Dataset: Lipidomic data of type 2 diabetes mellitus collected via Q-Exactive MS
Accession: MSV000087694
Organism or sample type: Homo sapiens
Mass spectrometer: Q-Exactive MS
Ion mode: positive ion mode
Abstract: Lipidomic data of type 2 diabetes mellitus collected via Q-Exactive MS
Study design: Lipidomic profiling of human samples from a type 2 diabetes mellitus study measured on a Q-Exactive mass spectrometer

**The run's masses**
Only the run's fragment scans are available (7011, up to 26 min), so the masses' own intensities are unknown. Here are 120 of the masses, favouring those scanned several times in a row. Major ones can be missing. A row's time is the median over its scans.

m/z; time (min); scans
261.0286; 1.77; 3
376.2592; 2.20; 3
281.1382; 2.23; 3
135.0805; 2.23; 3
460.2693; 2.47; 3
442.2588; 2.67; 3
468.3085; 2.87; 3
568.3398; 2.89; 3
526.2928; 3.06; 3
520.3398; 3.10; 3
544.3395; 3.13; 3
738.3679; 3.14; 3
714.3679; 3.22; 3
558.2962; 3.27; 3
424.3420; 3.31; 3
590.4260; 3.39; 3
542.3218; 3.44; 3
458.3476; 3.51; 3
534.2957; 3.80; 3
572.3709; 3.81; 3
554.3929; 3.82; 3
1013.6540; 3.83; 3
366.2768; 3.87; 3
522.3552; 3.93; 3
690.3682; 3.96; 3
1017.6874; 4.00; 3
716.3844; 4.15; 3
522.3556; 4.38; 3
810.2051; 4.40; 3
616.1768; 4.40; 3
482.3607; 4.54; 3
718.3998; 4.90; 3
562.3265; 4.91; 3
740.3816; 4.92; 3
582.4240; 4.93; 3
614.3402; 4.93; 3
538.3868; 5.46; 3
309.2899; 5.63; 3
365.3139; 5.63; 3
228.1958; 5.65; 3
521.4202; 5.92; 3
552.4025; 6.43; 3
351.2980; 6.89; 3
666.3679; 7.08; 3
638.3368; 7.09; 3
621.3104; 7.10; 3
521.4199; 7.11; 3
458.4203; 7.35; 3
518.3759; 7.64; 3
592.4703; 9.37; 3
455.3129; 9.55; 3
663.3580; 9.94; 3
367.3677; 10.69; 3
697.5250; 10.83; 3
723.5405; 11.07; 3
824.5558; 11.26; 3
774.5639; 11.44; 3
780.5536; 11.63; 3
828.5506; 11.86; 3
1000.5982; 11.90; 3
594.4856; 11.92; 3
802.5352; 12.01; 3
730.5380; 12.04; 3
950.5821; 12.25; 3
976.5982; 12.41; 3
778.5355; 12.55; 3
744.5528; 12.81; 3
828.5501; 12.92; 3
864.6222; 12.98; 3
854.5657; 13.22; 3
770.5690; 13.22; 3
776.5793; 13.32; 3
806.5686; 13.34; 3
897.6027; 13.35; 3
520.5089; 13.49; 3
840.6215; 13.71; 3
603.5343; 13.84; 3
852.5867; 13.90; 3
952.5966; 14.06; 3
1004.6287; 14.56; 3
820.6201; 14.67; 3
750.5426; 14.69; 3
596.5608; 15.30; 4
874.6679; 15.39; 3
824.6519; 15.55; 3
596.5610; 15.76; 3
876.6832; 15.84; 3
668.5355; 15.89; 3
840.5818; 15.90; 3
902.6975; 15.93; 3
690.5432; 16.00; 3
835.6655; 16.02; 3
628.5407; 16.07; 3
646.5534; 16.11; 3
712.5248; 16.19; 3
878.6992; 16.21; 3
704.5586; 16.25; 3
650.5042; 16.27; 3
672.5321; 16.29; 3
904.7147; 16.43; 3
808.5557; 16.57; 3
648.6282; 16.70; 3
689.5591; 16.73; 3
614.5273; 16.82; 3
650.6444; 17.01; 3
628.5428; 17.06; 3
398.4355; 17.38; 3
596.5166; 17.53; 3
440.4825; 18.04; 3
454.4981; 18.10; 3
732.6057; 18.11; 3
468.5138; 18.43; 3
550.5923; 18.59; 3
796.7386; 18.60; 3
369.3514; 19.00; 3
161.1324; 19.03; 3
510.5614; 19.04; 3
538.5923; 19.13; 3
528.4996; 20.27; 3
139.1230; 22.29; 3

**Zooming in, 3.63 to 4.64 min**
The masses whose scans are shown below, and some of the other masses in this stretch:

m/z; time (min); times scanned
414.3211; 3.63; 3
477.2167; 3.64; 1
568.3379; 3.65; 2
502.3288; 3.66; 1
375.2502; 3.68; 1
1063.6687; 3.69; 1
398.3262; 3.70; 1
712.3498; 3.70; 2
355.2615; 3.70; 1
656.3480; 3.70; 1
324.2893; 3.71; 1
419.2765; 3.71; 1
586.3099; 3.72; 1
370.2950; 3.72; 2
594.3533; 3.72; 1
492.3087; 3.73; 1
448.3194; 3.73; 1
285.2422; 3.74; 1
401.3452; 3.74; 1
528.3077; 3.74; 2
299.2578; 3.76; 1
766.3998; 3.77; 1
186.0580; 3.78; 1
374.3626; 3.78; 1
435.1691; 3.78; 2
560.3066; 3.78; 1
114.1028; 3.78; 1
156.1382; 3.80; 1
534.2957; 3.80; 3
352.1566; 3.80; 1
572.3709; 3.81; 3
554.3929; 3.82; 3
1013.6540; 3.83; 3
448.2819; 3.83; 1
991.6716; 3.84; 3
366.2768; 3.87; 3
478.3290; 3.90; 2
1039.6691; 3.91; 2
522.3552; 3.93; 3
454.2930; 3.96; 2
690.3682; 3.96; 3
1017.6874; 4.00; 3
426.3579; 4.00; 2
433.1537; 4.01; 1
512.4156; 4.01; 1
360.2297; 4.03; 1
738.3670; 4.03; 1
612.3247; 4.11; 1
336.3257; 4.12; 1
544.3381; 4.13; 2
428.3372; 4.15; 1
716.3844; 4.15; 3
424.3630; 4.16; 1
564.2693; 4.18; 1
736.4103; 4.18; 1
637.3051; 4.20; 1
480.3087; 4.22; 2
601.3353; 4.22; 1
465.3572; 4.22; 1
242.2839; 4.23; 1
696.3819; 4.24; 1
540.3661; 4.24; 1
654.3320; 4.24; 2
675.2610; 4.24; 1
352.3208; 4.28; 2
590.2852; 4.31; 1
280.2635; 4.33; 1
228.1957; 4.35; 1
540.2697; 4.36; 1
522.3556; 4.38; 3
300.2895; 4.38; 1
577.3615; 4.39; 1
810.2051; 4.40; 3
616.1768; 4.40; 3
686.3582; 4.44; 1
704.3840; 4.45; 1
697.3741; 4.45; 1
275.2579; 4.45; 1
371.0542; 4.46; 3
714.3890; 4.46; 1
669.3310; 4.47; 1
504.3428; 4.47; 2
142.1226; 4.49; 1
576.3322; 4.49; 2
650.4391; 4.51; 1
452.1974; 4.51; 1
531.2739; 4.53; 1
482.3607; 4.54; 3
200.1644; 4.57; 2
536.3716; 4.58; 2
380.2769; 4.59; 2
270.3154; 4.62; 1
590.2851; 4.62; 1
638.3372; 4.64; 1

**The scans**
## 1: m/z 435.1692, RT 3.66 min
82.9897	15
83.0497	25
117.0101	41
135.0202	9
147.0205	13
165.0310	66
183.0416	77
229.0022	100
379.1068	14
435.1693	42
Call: Ion C19H33O7P2+, likely [M+H]+ of C19H32O7P2; structure open.

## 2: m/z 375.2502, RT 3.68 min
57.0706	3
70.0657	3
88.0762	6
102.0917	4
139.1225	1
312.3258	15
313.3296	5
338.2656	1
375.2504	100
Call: Low-mass fragments fit 102.0917 C5H12NO+, 88.0762 C4H10NO+, 70.0657 C4H8N+.

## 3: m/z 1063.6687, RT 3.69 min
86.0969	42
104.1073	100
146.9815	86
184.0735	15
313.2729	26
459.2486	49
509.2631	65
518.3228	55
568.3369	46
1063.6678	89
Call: Low-mass fragments fit 104.1073 C5H14NO+, 86.0969 C5H12N+.

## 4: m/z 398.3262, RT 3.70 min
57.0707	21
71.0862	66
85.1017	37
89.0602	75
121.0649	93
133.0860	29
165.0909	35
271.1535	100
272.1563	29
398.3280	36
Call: Ion C23H44NO4+, likely [M+NH4]+ of C23H40O4; structure open.
Peak formulas, by exact mass: 57.0707 C4H9+; 71.0862 C5H11+; 85.1017 C6H13+; 121.0649 C8H9O+; 165.0909 C10H13O2+; 398.3280 C23H44NO4+ precursor

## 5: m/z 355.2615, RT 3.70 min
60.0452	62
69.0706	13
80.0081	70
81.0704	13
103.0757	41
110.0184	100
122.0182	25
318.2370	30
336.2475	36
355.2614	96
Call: Low-mass fragments fit 103.0757 C5H11O2+, 81.0704 C6H9+, 69.0706 C5H9+.

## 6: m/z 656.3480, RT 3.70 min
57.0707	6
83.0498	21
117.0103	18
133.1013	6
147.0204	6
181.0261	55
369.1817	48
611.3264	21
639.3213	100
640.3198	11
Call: Low-mass fragments fit 133.1013 C10H13+, 83.0498 C5H7O+.

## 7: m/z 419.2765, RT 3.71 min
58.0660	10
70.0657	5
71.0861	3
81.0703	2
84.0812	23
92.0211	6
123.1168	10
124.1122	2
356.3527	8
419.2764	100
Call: Low-mass fragments fit 124.1122 C8H14N+, 123.1168 C9H15+, 84.0812 C5H10N+, 81.0703 C6H9+, 71.0861 C5H11+, 70.0657 C4H8N+.

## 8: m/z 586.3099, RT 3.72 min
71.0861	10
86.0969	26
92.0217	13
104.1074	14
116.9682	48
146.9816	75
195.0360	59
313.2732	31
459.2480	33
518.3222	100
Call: Low-mass fragments fit 104.1074 C5H14NO+, 86.0969 C5H12N+, 71.0861 C5H11+.

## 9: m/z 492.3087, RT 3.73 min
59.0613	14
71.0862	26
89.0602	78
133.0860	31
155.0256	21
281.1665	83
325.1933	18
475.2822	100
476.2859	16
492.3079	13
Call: Low-mass fragments fit 133.0860 C6H13O3+, 89.0602 C4H9O2+, 71.0862 C5H11+.

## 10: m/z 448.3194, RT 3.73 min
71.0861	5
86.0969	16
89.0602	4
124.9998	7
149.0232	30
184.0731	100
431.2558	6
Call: Best ion formula, uncertain: C23H47NO5P+.
Peak formulas, by exact mass: 71.0861 C5H11+; 86.0969 C5H12N+; 124.9998 C2H6O4P+; 184.0731 C5H15NO4P+

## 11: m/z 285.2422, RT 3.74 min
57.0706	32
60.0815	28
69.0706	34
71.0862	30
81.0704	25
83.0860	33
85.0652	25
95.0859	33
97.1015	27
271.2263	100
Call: Ion C17H33O3+, likely [M+H]+ of C17H32O3; structure open.
Peak formulas, by exact mass: 57.0706 C4H9+; 69.0706 C5H9+; 71.0862 C5H11+; 81.0704 C6H9+; 83.0860 C6H11+; 85.0652 C5H9O+; 95.0859 C7H11+; 97.1015 C7H13+
Ranked candidates for C17H32O3 [M+H]+: methyl 12-oxohexadecanoate, CCCCC(=O)CCCCCCCCCCC(=O)OC 0.10; methyl 11-oxohexadecanoate, CCCCCC(=O)CCCCCCCCCC(=O)OC 0.03; none of these 0.87

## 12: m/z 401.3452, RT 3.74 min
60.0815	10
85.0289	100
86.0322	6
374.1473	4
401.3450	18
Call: Best ion formula, uncertain: C23H46NO4+. What was isolated is the M+1 isotope of that ion.

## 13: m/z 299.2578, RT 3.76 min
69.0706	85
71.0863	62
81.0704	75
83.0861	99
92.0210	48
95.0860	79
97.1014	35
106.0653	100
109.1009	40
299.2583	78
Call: Composition C18H35O3+; not identified further.
Peak formulas, by exact mass: 69.0706 C5H9+; 71.0863 C5H11+; 81.0704 C6H9+; 83.0861 C6H11+; 95.0860 C7H11+; 97.1014 C7H13+; 109.1009 C8H13+; 299.2583 C18H35O3+ precursor
Ranked candidates: FA 18:1+1O, CCCCCCCCC1OC1CCCCCCCC(=O)O as [M+H]+ 0.25; 9,10-Dihydroxystearic acid, CCCCCCCCC(O)C(O)CCCCCCCC(=O)O as [M+H-H2O]+ 0.05; none of these 0.70

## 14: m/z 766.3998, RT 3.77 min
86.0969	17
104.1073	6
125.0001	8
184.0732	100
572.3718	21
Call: Low-mass fragments fit 104.1073 C5H14NO+, 86.0969 C5H12N+.

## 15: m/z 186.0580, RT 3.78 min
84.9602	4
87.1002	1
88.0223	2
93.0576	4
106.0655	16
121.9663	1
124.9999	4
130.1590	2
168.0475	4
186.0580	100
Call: Best ion formula, uncertain: C8H12NO2S+.
Peak formulas, by exact mass: 88.0223 C3H6NS+ (loss of C5H6O2); 93.0576 C6H7N+•; 106.0655 C7H8N+ (loss of CH4O2S); 168.0475 C8H10NOS+ (loss of H2O); 186.0580 C8H12NO2S+ precursor

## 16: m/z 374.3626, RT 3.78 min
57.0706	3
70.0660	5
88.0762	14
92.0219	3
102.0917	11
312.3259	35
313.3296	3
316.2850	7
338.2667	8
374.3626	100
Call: Composition C22H48NO3+; not identified further.

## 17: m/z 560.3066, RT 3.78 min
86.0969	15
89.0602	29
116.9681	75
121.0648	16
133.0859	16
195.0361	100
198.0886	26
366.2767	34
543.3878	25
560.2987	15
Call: Low-mass fragments fit 133.0859 C6H13O3+, 121.0648 C8H9O+, 89.0602 C4H9O2+, 86.0969 C5H12N+.

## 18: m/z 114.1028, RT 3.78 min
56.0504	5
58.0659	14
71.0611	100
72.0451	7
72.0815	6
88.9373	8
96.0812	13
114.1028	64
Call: Ion C5H12N3+, likely [M+H]+ of C5H11N3; structure open.
Peak formulas, by exact mass: 56.0504 C3H6N+ (loss of C2H6N2); 58.0659 C3H8N+ (loss of C2H4N2); 71.0611 C3H7N2+ (loss of C2H5N); 72.0815 C4H10N+ (loss of CH2N2); 114.1028 C5H12N3+ precursor

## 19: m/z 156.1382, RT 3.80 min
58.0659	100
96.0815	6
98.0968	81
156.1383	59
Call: [M+H]+ of C9H17NO; best candidate, uncertain: Triacetonamine, CC1(C)CC(=O)CC(C)(C)N1.
Peak formulas, by exact mass: 58.0659 C3H8N+ (loss of C6H10O); 96.0815 C6H10N+ (loss of C3H8O); 98.0968 C6H12N+ (loss of C3H6O); 156.1383 C9H18NO+ precursor
Ranked candidates for C9H17NO [M+H]+: Triacetonamine, CC1(C)CC(=O)CC(C)(C)N1 0.66; none of these 0.34

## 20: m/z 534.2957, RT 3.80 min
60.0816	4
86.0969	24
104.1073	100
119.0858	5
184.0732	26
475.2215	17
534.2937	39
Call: Probably LPC 16:0, C24H50NO7P, as [M+K]+.
Peak formulas, by exact mass: 60.0816 C3H10N+; 86.0969 C5H12N+; 104.1073 C5H14NO+; 119.0858 C9H11+; 534.2937 C24H50KNO7P+ precursor

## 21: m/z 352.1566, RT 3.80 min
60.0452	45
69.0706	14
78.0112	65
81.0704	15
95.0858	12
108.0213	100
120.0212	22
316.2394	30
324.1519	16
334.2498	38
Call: Low-mass fragments fit 95.0858 C7H11+, 81.0704 C6H9+.

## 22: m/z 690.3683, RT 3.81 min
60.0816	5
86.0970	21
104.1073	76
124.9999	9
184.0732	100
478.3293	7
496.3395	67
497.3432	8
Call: Low-mass fragments fit 104.1073 C5H14NO+, 86.0970 C5H12N+.

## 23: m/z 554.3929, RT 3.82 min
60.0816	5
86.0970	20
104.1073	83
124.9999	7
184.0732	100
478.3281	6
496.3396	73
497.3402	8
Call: Ion C26H57N3O7P+, likely [M+NH4]+ of C26H53N2O7P; structure open.
Peak formulas, by exact mass: 60.0816 C3H10N+; 86.0970 C5H12N+; 104.1073 C5H14NO+; 124.9999 C2H6O4P+; 184.0732 C5H15NO4P+

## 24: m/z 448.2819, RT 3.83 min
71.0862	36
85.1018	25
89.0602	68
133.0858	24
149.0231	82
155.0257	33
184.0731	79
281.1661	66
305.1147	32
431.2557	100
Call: Precursor loses NH3 to 431.2557. Low-mass fragments fit 89.0602 C4H9O2+, 85.1018 C6H13+, 71.0862 C5H11+.

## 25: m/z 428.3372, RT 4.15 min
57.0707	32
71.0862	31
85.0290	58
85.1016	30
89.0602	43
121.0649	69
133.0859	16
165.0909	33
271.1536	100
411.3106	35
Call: [M+H]+ of CAR 17:1;O, C24H45NO5 (rule-based lipid annotation).
Peak formulas, by exact mass: 57.0707 C4H9+; 71.0862 C5H11+; 85.0290 C4H5O2+; 85.1016 C6H13+; 121.0649 C8H9O+; 165.0909 C10H13O2+; 411.3106 C24H43O5+ (loss of NH3)

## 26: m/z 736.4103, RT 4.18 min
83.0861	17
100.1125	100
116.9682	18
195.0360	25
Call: Low-mass fragments fit 100.1125 C6H14N+, 83.0861 C6H11+.

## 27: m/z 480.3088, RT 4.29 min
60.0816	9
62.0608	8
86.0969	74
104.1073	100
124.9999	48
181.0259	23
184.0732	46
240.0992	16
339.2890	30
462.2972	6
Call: Composition C23H47NO7P+; not identified further. Likely class: Glycerophospholipids.
Peak formulas, by exact mass: 60.0816 C3H10N+; 62.0608 C2H8NO+; 86.0969 C5H12N+; 104.1073 C5H14NO+; 124.9999 C2H6O4P+; 181.0259 C5H10O5P+; 184.0732 C5H15NO4P+

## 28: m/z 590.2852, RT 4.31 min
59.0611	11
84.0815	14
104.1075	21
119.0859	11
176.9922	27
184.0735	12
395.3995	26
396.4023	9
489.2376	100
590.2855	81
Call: Low-mass fragments fit 119.0859 C9H11+, 104.1075 C5H14NO+, 84.0815 C5H10N+.

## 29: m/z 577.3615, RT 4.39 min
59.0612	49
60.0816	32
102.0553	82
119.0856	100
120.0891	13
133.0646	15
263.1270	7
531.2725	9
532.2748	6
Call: Low-mass fragments fit 119.0856 C9H11+, 102.0553 C4H8NO2+.

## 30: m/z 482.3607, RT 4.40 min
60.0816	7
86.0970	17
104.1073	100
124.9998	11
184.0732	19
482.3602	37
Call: [M+H]+ of LPC O-16:0, C24H52NO6P; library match, given at the level the spectrum supports.
Peak formulas, by exact mass: 60.0816 C3H10N+; 86.0970 C5H12N+; 104.1073 C5H14NO+; 124.9998 C2H6O4P+; 184.0732 C5H15NO4P+; 482.3602 C24H53NO6P+ precursor

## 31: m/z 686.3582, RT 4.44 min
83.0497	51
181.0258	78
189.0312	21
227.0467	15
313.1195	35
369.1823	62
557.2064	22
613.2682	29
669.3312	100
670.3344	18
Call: Ion C34H58NO9P2+, likely [M+NH4]+ of C34H54O9P2; structure open.

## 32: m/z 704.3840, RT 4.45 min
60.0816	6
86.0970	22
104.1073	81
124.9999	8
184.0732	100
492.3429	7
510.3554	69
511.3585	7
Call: Low-mass fragments fit 104.1073 C5H14NO+, 86.0970 C5H12N+.

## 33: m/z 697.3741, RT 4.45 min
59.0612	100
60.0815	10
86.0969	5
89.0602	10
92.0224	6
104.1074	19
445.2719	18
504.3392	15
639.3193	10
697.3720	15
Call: Low-mass fragments fit 104.1074 C5H14NO+, 89.0602 C4H9O2+, 86.0969 C5H12N+.

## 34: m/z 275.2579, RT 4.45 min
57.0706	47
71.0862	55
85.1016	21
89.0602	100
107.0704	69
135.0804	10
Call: Tentatively 2-(2-dodecoxyethoxy)ethanol, CCCCCCCCCCCCOCCOCCO or a related isomer (C16H34O3, [M+H]+). Likely class: Organooxygen compounds.
Peak formulas, by exact mass: 57.0706 C4H9+; 71.0862 C5H11+; 85.1016 C6H13+; 107.0704 C4H11O3+

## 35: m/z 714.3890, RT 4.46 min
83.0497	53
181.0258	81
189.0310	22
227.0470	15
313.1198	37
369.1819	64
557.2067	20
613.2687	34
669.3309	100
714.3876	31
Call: Low-mass fragments fit 83.0497 C5H7O+.

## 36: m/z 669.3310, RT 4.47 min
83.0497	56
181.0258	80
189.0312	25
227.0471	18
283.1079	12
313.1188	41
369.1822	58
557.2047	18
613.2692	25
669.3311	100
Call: Elutes with scan 31, and the two masses fit one molecule, C34H54O9P2, as [M+NH4]+ there and [M+H]+ here. That would make the ion C34H55O9P2+.
Peak formulas, by exact mass: 83.0497 C5H7O+; 181.0258 C5H10O5P+; 189.0312 C7H10O4P+; 227.0471 C10H12O4P+; 613.2692 C30H47O9P2+ (loss of C4H8); 669.3311 C34H55O9P2+ precursor
Ranked candidates for C34H54O9P2 [M+H]+: COP(=O)(OCC1(CO)COP(=O)(Oc2ccc(C(C)(C)C)cc2C(C)(C)C)OC1)Oc1ccc(C(C)(C)C)cc1C(C)(C)C (in silico) 0.19; none of these 0.81

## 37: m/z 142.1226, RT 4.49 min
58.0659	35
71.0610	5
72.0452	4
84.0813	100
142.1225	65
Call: Ion C8H16NO+, likely [M+H]+ of C8H15NO; structure open.
Peak formulas, by exact mass: 58.0659 C3H8N+ (loss of C5H8O); 72.0452 C3H6NO+ (loss of C5H10); 84.0813 C5H10N+ (loss of C3H6O); 142.1225 C8H16NO+ precursor

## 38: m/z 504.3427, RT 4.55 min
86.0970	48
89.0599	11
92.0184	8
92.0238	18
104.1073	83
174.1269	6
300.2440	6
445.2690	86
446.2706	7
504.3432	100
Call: Comes out with scan 30, and together they fit one molecule, C24H52NO6P, as [M+H]+ there and [M+Na]+ here. Tentatively the lipid LPC O-16:0 (C24H52NO6P, [M+Na]+).
Peak formulas, by exact mass: 86.0970 C5H12N+; 104.1073 C5H14NO+; 445.2690 C21H43NaO6P+ (loss of C3H9N); 504.3432 C24H52NNaO6P+ precursor

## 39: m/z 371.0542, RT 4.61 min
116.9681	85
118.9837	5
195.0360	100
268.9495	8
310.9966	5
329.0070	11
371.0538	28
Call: Likely metal adduct ion.

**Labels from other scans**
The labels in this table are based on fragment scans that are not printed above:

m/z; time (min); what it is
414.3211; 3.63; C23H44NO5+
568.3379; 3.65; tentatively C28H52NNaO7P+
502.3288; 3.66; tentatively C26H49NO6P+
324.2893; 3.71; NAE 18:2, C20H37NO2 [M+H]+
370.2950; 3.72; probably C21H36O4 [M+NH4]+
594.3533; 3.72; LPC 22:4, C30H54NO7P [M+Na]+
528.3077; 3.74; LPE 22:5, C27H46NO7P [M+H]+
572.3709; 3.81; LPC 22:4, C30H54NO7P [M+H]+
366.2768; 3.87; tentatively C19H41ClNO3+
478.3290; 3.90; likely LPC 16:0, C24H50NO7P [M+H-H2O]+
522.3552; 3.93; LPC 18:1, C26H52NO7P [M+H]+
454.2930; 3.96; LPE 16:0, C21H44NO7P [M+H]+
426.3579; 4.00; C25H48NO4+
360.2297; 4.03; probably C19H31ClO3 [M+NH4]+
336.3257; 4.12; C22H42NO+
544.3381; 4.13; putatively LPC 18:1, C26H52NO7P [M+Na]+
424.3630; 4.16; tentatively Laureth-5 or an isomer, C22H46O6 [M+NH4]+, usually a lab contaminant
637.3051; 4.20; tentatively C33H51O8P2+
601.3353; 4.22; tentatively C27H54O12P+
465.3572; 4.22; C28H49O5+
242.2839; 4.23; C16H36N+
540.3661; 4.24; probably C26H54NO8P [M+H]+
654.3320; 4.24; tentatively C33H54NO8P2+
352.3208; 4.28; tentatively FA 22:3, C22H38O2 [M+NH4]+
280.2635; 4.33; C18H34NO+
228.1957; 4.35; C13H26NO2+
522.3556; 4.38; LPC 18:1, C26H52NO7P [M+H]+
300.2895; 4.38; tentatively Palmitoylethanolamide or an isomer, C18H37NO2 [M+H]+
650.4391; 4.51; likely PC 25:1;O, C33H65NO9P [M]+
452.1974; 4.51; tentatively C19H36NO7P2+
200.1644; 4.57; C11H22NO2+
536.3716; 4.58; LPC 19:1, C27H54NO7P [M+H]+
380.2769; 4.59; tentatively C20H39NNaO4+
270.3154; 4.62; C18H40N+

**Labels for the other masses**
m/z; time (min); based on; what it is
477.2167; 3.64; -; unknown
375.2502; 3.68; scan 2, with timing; probably [M+Na]+ of the molecule that gives 370.2950 (C21H36O4)
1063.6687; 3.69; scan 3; unknown
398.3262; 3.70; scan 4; probably C23H40O4 [M+NH4]+
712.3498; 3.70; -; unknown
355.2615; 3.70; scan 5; unknown
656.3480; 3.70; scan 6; unknown
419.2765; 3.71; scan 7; unknown
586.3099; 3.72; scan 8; unknown
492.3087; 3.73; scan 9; unknown
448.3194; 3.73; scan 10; tentatively C23H47NO5P+
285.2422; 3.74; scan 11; probably C17H32O3 [M+H]+
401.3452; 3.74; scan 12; perhaps an isotope peak of C23H46NO4+
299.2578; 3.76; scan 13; C18H35O3+
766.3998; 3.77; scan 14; unknown
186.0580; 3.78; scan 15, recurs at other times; tentatively C8H12NO2S+ (perhaps background, or a peak's tail)
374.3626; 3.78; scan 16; probably C22H48NO3+
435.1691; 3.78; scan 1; probably C19H32O7P2 [M+H]+
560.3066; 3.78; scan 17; unknown
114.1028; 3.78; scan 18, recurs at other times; probably C5H11N3 [M+H]+ (perhaps background, or a peak's tail)
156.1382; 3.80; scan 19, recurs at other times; tentatively Triacetonamine, C9H17NO [M+H]+, usually a lab contaminant (perhaps background, or a peak's tail)
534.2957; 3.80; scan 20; likely LPC 16:0, C24H50NO7P [M+K]+
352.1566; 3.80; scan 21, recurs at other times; unknown (perhaps background, or a peak's tail)
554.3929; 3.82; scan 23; probably C26H53N2O7P [M+NH4]+
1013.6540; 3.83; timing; probably [2M+Na]+ of the molecule that gives 534.2957 (likely LPC 16:0)
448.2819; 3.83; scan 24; unknown
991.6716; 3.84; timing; probably [2M+H]+ of the molecule that gives 534.2957 (likely LPC 16:0)
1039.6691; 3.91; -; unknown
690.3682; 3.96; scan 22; unknown
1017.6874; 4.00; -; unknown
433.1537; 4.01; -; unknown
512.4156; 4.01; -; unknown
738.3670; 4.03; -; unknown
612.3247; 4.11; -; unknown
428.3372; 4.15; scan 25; CAR 17:1;O, C24H45NO5 [M+H]+
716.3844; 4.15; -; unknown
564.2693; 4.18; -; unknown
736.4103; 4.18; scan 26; unknown
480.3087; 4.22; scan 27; C23H47NO7P+
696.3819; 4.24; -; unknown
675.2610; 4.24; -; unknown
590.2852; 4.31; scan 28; unknown
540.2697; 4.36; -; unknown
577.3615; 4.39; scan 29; unknown
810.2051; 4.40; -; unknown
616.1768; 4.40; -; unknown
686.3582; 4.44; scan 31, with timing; probably [M+NH4]+ of the molecule that gives 669.3310 (C34H54O9P2)
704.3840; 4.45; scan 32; unknown
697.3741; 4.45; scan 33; unknown
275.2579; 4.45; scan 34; tentatively 2-(2-dodecoxyethoxy)ethanol or an isomer, C16H34O3 [M+H]+, usually a lab contaminant
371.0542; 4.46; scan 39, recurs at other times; probably a metal adduct ion (perhaps background, or a peak's tail)
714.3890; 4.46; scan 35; unknown
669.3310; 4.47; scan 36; probably C34H54O9P2 [M+H]+
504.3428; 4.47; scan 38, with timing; probably [M+Na]+ of the molecule that gives 482.3607 (putatively LPC O-16:0)
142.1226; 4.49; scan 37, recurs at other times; probably C8H15NO [M+H]+ (perhaps background, or a peak's tail)
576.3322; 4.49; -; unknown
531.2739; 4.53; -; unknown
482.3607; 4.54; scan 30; putatively LPC O-16:0, C24H52NO6P [M+H]+
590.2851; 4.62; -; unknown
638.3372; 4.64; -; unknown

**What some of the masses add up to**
- At 3.72 min, 2 masses probably come from one molecule, C21H36O4: 370.2950 [M+NH4]+ and 375.2502 [M+Na]+.
- At 3.80 min, 3 masses probably come from one molecule, likely LPC 16:0 (C24H50NO7P): 534.2957 [M+K]+, 991.6716 [2M+H]+ and 1013.6540 [2M+Na]+.
- At 4.47 min, 2 masses probably come from one molecule, C34H54O9P2: 669.3310 [M+H]+ and 686.3582 [M+NH4]+.
- At 4.54 min, 2 masses probably come from one molecule, putatively LPC O-16:0 (C24H52NO6P): 482.3607 [M+H]+ and 504.3428 [M+Na]+.